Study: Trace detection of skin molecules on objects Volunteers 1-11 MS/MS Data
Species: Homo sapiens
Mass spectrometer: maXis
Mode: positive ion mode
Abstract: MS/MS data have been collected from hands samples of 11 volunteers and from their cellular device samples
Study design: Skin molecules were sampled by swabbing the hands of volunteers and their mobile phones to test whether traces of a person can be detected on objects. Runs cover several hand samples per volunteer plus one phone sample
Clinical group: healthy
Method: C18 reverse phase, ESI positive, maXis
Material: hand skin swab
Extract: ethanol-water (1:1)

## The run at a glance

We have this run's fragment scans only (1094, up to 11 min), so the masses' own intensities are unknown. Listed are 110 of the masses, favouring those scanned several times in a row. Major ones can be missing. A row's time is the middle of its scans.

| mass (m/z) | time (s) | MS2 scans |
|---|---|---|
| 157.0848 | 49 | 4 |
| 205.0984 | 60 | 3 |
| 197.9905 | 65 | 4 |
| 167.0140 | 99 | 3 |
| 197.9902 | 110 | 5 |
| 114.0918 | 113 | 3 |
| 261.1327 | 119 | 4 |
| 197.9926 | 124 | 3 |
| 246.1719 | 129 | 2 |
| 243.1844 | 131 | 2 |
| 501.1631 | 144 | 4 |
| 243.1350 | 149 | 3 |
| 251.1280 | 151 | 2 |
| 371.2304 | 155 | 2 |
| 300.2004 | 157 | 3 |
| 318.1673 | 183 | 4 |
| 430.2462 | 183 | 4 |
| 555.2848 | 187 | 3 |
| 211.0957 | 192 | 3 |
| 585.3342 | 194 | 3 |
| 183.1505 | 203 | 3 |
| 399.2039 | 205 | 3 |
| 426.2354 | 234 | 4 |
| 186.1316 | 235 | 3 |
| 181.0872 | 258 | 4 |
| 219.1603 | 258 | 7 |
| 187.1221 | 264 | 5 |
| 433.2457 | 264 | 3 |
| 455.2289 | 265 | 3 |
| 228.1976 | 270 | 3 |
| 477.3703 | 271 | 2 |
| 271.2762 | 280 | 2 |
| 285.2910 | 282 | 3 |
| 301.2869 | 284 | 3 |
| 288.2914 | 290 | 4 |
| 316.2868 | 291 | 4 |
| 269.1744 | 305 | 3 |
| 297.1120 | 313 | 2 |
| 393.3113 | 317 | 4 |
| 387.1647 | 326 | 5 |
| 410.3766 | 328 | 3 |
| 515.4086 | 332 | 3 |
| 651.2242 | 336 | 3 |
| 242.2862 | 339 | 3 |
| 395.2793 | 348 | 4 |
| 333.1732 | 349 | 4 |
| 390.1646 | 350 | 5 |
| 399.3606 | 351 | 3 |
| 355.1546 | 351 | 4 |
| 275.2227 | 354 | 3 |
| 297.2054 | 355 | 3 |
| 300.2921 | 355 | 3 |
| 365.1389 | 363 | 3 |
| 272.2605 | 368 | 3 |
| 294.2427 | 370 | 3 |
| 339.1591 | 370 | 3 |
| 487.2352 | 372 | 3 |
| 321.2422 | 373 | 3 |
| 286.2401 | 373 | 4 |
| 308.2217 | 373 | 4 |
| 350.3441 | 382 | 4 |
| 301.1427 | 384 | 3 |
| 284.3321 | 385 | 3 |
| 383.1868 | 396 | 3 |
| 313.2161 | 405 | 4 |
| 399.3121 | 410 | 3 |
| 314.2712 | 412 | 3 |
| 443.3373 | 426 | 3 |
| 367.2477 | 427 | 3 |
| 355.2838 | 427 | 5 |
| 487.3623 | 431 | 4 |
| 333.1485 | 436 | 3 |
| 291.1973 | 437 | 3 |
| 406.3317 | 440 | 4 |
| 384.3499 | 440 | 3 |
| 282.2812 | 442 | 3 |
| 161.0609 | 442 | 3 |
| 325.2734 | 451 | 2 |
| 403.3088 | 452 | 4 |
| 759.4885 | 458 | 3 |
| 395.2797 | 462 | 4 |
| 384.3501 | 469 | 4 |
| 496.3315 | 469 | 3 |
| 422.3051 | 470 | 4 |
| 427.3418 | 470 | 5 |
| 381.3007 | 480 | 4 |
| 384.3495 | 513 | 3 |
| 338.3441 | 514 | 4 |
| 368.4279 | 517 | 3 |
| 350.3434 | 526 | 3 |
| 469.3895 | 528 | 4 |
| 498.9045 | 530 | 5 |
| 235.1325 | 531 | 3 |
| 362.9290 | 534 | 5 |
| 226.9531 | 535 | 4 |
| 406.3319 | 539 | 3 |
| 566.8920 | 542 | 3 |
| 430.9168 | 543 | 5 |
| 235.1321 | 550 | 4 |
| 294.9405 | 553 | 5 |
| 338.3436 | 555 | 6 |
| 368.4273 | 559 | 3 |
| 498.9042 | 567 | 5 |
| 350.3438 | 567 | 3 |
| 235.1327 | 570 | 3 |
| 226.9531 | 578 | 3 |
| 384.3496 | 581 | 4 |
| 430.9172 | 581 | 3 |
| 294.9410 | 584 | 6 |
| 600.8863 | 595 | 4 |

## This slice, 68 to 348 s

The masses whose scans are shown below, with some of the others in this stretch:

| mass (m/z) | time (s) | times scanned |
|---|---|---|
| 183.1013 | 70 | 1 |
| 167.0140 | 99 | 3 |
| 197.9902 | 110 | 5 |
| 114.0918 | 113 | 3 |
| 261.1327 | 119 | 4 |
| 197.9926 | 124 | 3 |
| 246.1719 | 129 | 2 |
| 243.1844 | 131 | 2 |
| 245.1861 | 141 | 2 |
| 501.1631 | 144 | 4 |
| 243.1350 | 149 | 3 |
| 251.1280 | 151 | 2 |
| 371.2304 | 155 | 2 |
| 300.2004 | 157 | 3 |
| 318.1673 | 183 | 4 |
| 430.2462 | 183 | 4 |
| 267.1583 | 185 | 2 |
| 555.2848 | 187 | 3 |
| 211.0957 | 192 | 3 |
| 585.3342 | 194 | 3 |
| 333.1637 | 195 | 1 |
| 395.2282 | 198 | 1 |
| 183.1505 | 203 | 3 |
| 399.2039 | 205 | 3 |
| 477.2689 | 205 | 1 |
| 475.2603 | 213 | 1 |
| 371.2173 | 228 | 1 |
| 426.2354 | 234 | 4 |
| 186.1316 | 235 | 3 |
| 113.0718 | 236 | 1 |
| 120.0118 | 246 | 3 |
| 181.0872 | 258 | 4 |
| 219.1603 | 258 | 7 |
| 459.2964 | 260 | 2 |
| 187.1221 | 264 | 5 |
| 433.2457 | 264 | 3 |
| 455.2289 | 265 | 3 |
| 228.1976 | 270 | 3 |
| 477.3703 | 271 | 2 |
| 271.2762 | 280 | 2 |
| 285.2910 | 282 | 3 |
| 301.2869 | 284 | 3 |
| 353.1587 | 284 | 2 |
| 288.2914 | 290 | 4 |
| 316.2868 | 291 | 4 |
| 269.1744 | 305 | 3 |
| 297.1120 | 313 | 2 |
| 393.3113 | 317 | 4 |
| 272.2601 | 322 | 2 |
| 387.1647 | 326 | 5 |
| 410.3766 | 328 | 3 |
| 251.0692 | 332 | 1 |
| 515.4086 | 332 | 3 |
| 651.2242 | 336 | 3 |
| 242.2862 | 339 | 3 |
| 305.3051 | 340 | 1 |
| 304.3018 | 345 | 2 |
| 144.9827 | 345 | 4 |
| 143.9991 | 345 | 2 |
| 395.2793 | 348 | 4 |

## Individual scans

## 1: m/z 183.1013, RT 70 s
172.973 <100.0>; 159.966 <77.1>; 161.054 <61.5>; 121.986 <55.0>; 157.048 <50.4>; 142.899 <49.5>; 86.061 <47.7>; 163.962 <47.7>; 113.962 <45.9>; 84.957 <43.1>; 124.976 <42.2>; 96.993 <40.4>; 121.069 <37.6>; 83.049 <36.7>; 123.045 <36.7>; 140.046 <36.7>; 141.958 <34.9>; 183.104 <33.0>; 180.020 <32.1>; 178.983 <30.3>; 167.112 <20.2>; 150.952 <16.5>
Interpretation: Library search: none. No confident formula. Small ions: 123.045 C7H7O2+.

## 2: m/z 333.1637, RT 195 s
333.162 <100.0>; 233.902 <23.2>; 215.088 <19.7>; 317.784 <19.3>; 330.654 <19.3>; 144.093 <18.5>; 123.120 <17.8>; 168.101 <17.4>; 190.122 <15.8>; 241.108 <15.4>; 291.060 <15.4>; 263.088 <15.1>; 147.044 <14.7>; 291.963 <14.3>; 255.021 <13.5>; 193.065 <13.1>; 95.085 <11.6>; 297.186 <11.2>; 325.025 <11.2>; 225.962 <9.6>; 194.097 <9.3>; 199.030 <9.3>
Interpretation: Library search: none. No confident formula. Precursor loses HCl to 297.186. Small ions: 95.085 C7H11+.

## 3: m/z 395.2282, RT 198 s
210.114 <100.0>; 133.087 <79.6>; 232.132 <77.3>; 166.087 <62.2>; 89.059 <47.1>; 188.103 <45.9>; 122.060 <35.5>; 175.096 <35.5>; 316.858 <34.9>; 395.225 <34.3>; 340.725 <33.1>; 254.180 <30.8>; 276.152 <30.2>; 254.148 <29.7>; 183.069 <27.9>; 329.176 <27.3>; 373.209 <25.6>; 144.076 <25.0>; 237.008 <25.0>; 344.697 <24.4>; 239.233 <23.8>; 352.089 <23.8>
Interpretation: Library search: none. No confident formula. Small ions: 144.076 C5H10N3O2+, 122.060 C7H8NO+, 89.059 C4H9O2+. Often a marker: 89.059 (polyethylene glycol unit); isomers are possible.

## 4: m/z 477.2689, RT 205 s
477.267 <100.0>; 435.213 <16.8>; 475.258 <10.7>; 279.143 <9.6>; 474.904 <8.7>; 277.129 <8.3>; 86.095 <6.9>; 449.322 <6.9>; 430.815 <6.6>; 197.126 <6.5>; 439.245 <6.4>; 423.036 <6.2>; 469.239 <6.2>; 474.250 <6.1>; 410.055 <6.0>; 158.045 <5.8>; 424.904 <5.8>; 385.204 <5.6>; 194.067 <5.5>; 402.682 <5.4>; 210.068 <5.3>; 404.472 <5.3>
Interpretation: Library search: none. No confident formula. Small ions: 86.095 C5H12N+. Often a marker: 86.095 (leucine or isoleucine immonium); isomers are possible.

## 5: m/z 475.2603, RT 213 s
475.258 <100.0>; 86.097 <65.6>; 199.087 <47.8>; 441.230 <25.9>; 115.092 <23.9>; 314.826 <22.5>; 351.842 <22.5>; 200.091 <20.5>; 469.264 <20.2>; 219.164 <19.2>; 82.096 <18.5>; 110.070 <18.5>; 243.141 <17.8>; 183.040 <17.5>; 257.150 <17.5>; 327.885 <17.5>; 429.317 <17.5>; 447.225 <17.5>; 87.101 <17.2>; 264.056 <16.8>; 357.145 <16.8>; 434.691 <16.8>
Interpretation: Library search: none. No confident formula. Precursor loses C2H4 to 447.225. Small ions: 86.097 C5H12N+. Often a marker: 86.097 (leucine or isoleucine immonium); isomers are possible.

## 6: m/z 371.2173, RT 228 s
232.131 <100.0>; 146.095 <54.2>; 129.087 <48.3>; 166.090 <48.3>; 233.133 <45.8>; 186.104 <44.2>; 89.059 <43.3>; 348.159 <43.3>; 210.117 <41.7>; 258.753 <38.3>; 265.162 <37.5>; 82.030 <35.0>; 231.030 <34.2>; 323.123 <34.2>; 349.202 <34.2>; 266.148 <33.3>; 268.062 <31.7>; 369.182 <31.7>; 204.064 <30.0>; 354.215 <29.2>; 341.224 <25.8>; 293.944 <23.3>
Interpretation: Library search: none. No confident formula. Small ions: 89.059 C4H9O2+, 82.030 C4H4NO+. Often a marker: 89.059 (polyethylene glycol unit); isomers are possible.

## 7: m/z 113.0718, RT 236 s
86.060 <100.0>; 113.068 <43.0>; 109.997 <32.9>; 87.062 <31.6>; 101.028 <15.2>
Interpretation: Likely formula C5H8N2O ([M+H]+, ion C5H9N2O+).

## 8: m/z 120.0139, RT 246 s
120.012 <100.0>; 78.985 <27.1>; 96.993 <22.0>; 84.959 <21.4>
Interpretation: Likely inorganic or metal-containing ion.

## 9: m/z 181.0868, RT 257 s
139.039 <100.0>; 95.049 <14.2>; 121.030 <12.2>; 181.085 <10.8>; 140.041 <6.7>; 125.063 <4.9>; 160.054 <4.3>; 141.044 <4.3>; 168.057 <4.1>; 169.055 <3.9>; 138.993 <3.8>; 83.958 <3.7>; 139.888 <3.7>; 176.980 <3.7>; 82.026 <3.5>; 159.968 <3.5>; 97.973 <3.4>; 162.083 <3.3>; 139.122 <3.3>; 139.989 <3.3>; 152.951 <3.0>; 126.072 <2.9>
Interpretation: Likely Propylparaben, CCCOC(=O)c1ccc(O)cc1 (C10H12O3, [M+H]+).
Ranked candidates for C10H12O3 [M+H]+: Propylparaben, CCCOC(=O)c1ccc(O)cc1, p=0.71 | Isopropylparaben, CC(C)OC(=O)c1ccc(O)cc1, p=0.05 | not listed, p=0.24

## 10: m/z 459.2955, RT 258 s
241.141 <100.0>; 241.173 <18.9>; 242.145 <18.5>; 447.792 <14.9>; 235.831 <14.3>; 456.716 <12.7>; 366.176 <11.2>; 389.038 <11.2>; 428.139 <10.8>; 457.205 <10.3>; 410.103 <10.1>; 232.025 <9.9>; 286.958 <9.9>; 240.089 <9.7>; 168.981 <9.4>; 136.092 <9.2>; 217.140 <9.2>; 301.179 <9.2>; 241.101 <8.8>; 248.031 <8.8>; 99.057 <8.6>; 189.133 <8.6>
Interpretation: Ion formula C22H44NaO8+; adduct and structure open. Another ion of the same compound would help confirm this. Some main peaks are unassigned, so the spectrum may be mixed.

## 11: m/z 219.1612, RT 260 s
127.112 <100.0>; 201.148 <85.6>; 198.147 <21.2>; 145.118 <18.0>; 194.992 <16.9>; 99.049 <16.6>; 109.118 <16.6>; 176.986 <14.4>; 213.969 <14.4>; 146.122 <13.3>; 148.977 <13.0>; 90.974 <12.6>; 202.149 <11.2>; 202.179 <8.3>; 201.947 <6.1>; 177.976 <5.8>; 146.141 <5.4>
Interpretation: [M+H]+ of MG 8:0, C11H22O4.

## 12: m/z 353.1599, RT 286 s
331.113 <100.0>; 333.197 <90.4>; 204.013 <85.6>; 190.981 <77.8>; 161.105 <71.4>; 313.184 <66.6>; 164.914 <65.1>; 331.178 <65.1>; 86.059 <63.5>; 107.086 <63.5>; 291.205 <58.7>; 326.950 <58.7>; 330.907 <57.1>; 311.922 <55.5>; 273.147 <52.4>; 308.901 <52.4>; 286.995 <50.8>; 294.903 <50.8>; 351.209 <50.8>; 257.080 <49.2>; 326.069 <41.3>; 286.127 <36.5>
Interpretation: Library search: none. No confident formula. Small ions: 107.086 C8H11+, 86.059 C4H8NO+.

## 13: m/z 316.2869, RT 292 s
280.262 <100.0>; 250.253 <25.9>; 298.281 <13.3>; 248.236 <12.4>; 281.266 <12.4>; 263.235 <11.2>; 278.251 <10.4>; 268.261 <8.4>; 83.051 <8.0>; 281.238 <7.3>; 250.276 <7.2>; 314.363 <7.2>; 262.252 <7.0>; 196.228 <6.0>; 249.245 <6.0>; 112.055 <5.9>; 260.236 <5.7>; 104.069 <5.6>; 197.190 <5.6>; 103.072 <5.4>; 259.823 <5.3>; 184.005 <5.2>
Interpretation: Peaks explained: 280.262 C18H34NO+, 250.253 C17H32N+. Ion formula C18H38NO3+; adduct and structure open.
Ranked candidates for C18H34O3 [M+NH4]+: FA 18:1+1O, CCCCCCCCC1OC1CCCCCCCC(=O)O, p=0.10 | not listed, p=0.90

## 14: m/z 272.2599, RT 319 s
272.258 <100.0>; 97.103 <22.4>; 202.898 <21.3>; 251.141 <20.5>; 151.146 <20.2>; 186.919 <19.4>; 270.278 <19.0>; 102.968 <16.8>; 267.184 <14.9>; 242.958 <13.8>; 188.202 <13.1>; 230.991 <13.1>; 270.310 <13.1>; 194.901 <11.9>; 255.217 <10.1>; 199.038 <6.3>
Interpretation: Tentative composition C16H34NO2+. A better scan would help confirm this. Some main peaks are unassigned, so the spectrum may be mixed.

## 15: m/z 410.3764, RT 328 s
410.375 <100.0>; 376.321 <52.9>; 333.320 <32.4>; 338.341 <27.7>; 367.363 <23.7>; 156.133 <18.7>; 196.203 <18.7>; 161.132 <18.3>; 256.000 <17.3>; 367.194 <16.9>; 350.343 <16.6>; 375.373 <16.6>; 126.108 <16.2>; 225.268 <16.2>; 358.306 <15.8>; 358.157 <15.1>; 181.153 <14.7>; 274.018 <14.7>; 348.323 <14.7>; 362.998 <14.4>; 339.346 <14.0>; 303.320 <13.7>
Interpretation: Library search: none. No confident formula. Small ions: 161.132 C12H17+.

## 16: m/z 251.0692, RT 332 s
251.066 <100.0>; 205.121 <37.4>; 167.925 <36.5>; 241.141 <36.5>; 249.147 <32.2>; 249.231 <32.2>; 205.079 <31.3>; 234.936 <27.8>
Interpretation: Tentative composition C14H12NaO3+. Another ion of the same compound would help confirm this. Some main peaks are unassigned, so the spectrum may be mixed.

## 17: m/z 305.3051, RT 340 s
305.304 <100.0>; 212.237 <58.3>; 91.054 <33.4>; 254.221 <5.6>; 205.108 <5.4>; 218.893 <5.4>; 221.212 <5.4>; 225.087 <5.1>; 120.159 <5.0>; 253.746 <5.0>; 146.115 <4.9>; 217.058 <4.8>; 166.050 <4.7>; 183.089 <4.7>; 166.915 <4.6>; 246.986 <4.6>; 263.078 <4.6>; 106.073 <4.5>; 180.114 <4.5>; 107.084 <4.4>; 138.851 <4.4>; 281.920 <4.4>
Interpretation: Tentative composition C21H38N+. What was isolated is the M+1 isotope of that ion.

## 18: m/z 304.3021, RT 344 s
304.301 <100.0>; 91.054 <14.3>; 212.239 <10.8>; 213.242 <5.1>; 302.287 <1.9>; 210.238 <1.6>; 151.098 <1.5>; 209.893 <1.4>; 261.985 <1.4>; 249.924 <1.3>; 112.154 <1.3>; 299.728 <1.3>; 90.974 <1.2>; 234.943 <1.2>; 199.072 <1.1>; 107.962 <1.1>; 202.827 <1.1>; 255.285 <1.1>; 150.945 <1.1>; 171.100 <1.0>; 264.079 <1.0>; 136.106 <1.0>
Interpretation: Ion formula C21H38N+; adduct and structure open. Likely class: Benzene and substituted derivatives.

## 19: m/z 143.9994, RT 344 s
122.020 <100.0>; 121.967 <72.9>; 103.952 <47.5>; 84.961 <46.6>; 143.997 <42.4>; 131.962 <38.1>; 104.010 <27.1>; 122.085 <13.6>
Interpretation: Likely inorganic or metal-containing ion. A better scan would help confirm this.

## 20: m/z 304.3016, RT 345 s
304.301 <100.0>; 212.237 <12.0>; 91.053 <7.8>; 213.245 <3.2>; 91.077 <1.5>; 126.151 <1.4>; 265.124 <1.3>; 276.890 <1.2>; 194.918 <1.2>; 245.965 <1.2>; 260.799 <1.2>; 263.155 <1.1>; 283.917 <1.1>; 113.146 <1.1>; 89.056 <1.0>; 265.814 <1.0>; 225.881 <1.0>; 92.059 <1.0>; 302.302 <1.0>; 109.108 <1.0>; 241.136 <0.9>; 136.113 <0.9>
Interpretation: Ion formula C21H38N+; adduct and structure open. Likely class: Benzene and substituted derivatives.

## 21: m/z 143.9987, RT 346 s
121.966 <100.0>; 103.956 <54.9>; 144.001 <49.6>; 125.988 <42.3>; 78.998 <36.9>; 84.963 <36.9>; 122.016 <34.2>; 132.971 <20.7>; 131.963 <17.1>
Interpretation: Likely inorganic or metal-containing ion.

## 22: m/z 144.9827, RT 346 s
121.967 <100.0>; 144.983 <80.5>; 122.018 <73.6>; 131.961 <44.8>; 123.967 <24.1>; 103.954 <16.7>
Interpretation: Probably not a sample metabolite as such: iron adduct ion, FeC3H7NO2+. A better scan would help confirm this.

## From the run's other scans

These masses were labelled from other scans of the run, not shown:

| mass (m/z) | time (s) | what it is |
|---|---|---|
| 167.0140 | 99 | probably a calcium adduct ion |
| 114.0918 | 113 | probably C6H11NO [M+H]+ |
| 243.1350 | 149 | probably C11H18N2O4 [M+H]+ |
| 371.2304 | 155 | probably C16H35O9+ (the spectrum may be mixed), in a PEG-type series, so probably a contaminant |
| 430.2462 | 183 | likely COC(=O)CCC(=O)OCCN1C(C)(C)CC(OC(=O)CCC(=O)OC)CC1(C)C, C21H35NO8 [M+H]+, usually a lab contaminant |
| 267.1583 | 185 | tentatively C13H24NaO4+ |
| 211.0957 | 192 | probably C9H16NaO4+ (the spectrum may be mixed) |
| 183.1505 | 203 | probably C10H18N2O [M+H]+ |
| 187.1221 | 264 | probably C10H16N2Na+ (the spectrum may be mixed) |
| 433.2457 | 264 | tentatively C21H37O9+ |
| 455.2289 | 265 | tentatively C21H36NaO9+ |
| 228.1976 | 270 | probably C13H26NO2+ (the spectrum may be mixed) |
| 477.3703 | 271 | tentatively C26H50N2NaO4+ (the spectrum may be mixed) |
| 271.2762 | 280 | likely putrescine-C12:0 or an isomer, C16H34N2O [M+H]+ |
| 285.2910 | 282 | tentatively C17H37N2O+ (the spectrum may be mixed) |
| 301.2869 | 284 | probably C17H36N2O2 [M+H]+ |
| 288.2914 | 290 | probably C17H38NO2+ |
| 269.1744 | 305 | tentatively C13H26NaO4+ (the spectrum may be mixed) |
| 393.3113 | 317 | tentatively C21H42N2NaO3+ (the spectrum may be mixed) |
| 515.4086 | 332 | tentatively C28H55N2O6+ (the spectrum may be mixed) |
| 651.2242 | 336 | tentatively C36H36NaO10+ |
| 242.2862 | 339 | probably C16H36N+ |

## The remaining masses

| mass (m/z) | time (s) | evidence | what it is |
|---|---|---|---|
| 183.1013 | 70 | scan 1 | unknown |
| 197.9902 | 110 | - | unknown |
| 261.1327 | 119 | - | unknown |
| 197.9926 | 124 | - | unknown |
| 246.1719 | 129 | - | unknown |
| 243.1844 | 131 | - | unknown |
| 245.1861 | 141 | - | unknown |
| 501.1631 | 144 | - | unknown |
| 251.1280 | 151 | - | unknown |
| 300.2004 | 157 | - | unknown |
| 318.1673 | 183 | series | probably an ethoxylated polymer, one of a series 44.026 Da apart in neutral mass |
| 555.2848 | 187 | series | probably an ethoxylated polymer, one of a series 44.026 Da apart in neutral mass |
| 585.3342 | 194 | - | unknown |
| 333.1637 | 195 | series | probably an ethoxylated polymer, one of a series 44.026 Da apart in neutral mass |
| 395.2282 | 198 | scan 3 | unknown |
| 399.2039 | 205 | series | probably an ethoxylated polymer, one of a series 44.026 Da apart in neutral mass |
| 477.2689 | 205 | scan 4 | unknown |
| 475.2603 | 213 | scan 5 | unknown |
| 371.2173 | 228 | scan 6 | unknown |
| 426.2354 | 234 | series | probably an ethoxylated polymer, one of a series 44.026 Da apart in neutral mass |
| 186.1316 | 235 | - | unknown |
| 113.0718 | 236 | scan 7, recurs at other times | probably C5H8N2O [M+H]+ (perhaps background, or a peak's tail) |
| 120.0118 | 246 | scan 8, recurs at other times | probably an inorganic or metal-containing ion (perhaps background, or a peak's tail) |
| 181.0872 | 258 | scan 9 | likely Propylparaben, C10H12O3 [M+H]+ |
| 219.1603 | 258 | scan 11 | MG 8:0, C11H22O4 [M+H]+ |
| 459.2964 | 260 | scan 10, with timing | probably [2M+Na]+ of the molecule that gives 219.1603 (MG 8:0) |
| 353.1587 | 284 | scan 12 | unknown |
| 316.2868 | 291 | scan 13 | C18H38NO3+ |
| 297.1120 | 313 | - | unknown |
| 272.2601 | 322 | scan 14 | tentatively C16H34NO2+ (the spectrum may be mixed) |
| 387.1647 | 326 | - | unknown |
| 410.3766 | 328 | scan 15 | unknown |
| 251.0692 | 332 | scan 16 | tentatively C14H12NaO3+ (the spectrum may be mixed) |
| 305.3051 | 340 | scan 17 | perhaps an isotope peak of C21H38N+ |
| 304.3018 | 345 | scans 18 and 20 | C21H38N+ |
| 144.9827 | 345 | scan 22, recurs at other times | probably an iron adduct ion (perhaps background, or a peak's tail) |
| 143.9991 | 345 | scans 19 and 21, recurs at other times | probably an inorganic or metal-containing ion (perhaps background, or a peak's tail) |
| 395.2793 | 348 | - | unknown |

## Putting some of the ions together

- At 258 s, 2 masses probably come from one molecule, MG 8:0 (C11H22O4): 219.1603 [M+H]+ and 459.2964 [2M+Na]+.